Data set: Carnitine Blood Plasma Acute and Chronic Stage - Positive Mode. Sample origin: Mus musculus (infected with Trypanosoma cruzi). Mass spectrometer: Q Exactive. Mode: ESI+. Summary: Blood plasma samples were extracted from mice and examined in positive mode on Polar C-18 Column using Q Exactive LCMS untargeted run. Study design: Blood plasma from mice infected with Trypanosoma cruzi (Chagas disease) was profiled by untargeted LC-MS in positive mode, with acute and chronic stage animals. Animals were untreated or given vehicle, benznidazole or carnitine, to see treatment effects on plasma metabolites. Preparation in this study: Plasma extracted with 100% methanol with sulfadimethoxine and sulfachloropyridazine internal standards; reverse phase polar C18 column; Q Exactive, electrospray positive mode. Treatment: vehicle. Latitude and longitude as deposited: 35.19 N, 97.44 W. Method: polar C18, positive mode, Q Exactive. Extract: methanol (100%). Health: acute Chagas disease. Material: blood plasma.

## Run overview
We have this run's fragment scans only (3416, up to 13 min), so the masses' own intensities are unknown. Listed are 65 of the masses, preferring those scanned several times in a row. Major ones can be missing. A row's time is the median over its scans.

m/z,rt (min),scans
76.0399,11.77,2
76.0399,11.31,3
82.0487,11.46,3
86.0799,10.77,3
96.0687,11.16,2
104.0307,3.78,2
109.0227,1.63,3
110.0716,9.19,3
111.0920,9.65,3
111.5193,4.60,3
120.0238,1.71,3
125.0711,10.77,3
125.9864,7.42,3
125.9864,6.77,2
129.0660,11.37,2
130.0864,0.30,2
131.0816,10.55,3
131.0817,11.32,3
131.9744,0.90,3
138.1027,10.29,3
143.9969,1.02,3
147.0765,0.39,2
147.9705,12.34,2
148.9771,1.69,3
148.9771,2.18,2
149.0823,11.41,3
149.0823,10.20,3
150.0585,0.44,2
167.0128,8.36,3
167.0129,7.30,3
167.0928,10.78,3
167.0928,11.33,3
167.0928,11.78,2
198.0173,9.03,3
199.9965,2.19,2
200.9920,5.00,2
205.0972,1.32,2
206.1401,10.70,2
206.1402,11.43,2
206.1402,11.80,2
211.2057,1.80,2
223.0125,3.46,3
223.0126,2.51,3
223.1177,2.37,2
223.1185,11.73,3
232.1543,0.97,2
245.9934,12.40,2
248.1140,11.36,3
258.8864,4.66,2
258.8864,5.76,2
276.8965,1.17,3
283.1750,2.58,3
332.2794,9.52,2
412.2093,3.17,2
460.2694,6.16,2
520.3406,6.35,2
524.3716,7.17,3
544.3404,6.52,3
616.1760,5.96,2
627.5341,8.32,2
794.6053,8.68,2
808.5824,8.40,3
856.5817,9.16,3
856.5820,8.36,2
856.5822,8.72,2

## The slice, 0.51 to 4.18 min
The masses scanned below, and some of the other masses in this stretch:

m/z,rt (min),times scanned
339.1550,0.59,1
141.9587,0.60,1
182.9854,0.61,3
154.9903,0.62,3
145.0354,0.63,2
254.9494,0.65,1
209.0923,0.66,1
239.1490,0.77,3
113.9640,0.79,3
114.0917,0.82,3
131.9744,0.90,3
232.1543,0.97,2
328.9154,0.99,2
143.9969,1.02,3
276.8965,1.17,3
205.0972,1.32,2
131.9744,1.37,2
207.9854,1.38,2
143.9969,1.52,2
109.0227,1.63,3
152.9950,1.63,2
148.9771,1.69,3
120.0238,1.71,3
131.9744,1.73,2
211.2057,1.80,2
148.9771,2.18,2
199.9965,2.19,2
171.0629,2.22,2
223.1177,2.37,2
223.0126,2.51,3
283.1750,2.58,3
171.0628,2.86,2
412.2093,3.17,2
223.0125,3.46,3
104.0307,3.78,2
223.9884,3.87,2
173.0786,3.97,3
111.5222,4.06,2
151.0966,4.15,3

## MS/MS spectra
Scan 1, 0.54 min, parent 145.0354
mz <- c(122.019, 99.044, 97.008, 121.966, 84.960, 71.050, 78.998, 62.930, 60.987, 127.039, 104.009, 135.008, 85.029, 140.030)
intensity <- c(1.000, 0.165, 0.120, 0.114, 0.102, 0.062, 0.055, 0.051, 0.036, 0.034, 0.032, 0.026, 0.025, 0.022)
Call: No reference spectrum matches. No formula scored well. Low-mass fragments fit 99.044 C5H7O2+.

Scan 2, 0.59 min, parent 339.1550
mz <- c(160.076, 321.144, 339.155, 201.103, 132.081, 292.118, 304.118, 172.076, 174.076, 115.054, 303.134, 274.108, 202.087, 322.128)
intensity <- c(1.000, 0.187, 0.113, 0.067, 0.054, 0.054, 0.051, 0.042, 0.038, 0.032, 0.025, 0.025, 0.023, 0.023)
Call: Ion C16H23N2O6+, likely [M+H]+ of C16H22N2O6; structure open. Estimated probability 1.00.
Fragment ions: m/z 339.155 C16H23N2O6+ (precursor); m/z 321.144 C16H21N2O5+; m/z 304.118 C16H18NO5+; m/z 292.118 C15H18NO5+; m/z 201.103 C12H13N2O+; m/z 172.076 C11H10NO+; m/z 160.076 C10H10NO+; m/z 132.081 C9H10N+
Ranked candidates for C16H22N2O6 [M+H]+: Oc1ccc2[nH]cc(CCNCC3(O)OCC(O)C(O)C3O)c2c1 0.11; OCC1OC(O)C(NCCc2c[nH]c3ccc(O)cc23)C(O)C1O (in silico) 0.04; OCC1OC(NCCc2c[nH]c3ccc(O)cc23)C(O)C(O)C1O (in silico) 0.04; none of these 0.81

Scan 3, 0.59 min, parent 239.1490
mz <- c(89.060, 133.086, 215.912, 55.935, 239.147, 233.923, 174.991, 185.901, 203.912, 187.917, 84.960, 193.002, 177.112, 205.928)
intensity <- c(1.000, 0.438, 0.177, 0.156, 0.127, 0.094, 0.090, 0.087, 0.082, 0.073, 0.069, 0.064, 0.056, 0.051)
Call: Likely pentaethylene glycol, OCCOCCOCCOCCOCCO (C10H22O6, [M+H]+). Estimated probability 0.79. Class: Organooxygen compounds.
Fragment ions: m/z 239.147 C10H23O6+ (precursor); m/z 177.112 C8H17O4+ (*CCOCCOCCOCCO); m/z 133.086 C6H13O3+ (*CCOCCOCCO); m/z 89.060 C4H9O2+ (*CCOCCO)
Ranked candidates for C10H22O6 [M+H]+: pentaethylene glycol, OCCOCCOCCOCCOCCO 0.79; none of these 0.21

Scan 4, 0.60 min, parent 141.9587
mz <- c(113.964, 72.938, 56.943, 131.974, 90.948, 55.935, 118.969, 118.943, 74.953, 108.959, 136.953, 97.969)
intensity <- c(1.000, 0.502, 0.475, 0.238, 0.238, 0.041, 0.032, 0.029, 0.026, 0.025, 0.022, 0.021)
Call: Likely inorganic or metal-containing ion. Estimated probability 0.80.

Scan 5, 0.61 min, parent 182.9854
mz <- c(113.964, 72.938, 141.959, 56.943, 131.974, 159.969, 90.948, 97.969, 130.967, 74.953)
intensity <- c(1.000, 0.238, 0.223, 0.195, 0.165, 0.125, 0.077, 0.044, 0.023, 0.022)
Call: Likely inorganic or metal-containing ion. Estimated probability 0.80.

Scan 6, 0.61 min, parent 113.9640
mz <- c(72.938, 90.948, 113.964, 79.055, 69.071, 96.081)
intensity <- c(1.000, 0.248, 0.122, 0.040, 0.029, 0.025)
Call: Reads as iron adduct ion (FeC2H4NO+). Estimated probability 0.97.

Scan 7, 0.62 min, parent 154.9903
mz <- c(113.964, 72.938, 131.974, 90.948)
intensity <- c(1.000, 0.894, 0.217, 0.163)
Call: Likely inorganic or metal-containing ion. Estimated probability 0.80.

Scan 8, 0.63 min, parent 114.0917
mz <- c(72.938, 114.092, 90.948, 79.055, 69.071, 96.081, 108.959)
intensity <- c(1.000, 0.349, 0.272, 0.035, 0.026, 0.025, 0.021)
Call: Best ion formula, uncertain: C6H12NO+. Some main peaks are unassigned, so the spectrum may be mixed.

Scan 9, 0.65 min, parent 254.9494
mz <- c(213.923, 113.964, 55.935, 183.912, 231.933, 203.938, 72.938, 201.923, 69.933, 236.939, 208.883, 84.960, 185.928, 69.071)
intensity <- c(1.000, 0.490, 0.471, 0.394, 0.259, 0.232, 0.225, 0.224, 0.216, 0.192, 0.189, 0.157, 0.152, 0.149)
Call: Reads as iron adduct ion (FeC7H6N3O2Cl+). Estimated probability 0.65.

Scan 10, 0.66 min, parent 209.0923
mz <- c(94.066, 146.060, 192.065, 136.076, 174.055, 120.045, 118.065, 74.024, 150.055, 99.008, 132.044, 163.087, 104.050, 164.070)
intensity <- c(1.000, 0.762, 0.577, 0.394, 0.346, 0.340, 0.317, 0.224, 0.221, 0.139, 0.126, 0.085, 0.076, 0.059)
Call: [M+H]+, C10H12N2O3, Nc1ccccc1C(=O)CC(N)C(=O)O, Kynurenine [level 2].
Fragment ions: m/z 192.065 C10H10NO3+; m/z 174.055 C10H8NO2+; m/z 164.070 C9H10NO2+; m/z 163.087 C9H11N2O+; m/z 150.055 C8H8NO2+; m/z 146.060 C9H8NO+; m/z 136.076 C8H10NO+ (*CC(=O)c1ccccc1N); m/z 132.044 C8H6NO+; m/z 120.045 C7H6NO+ (*C(=O)c1ccccc1N); m/z 118.065 C8H8N+; m/z 104.050 C7H6N+; m/z 99.008 C4H3O3+; m/z 94.066 C6H8N+ (*c1ccccc1N); m/z 74.024 C2H4NO2+

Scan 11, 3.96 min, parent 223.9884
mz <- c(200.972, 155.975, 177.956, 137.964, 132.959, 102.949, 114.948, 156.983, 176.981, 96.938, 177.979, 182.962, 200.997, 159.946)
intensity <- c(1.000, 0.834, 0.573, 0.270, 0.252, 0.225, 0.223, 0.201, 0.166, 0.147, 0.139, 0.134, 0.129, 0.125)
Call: Likely inorganic or metal-containing ion. Estimated probability 0.80.

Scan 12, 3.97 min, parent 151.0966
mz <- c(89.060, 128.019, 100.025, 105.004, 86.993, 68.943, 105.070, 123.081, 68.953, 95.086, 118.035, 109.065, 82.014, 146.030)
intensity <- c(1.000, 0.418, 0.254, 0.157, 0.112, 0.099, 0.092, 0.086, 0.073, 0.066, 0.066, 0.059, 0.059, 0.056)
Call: Likely Triethylene glycol, OCCOCCOCCO (C6H14O4, [M+H]+). Estimated probability 0.78. Class: Organooxygen compounds.
Fragment ions: m/z 89.060 C4H9O2+ (*CCOCCO)
Ranked candidates for C6H14O4 [M+H]+: Triethylene glycol, OCCOCCOCCO 0.78; none of these 0.22

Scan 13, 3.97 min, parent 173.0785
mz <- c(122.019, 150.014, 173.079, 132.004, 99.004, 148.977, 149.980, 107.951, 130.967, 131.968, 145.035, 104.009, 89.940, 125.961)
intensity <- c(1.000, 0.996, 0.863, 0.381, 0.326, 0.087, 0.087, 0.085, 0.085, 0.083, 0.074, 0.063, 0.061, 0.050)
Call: Composition C6H14NaO4+; not identified further. Another ion of the same compound would help confirm this. Some main peaks are unassigned, so the spectrum may be mixed.

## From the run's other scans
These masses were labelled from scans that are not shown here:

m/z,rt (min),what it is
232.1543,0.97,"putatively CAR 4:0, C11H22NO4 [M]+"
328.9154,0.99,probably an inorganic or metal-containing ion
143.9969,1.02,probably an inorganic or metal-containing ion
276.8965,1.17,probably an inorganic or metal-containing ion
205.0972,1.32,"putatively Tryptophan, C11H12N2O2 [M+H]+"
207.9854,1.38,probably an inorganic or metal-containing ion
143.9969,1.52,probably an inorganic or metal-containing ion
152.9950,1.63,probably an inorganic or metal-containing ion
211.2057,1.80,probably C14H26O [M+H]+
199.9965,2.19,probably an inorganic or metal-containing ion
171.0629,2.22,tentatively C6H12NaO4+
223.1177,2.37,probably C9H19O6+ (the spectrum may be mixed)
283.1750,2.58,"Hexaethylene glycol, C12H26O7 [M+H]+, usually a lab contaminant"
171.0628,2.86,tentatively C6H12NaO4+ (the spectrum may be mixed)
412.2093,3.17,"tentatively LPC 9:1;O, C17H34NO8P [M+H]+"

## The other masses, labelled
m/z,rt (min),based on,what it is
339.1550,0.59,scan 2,probably C16H22N2O6 [M+H]+
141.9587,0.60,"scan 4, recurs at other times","probably an inorganic or metal-containing ion (perhaps background, or a peak's tail)"
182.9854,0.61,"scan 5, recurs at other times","probably an inorganic or metal-containing ion (perhaps background, or a peak's tail)"
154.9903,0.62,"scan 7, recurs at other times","probably an inorganic or metal-containing ion (perhaps background, or a peak's tail)"
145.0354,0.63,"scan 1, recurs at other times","unlabelled (perhaps background, or a peak's tail)"
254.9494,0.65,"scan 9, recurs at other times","probably an iron adduct ion (perhaps background, or a peak's tail)"
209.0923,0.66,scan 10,"putatively Kynurenine, C10H12N2O3 [M+H]+"
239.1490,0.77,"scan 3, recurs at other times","likely pentaethylene glycol, C10H22O6 [M+H]+, usually a lab contaminant (perhaps background, or a peak's tail)"
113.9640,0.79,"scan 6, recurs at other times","probably an iron adduct ion (perhaps background, or a peak's tail)"
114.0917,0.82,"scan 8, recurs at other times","tentatively C6H12NO+ (the spectrum may be mixed) (perhaps background, or a peak's tail)"
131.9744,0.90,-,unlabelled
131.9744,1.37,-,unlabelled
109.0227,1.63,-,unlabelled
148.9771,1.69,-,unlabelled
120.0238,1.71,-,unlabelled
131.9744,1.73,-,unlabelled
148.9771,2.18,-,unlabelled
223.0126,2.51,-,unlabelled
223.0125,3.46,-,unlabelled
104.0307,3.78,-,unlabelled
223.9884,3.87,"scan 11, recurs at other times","probably an inorganic or metal-containing ion (perhaps background, or a peak's tail)"
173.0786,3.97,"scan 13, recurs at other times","probably C6H14NaO4+ (the spectrum may be mixed) (perhaps background, or a peak's tail)"
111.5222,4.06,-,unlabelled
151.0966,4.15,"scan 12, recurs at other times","likely Triethylene glycol, C6H14O4 [M+H]+, usually a lab contaminant (perhaps background, or a peak's tail)"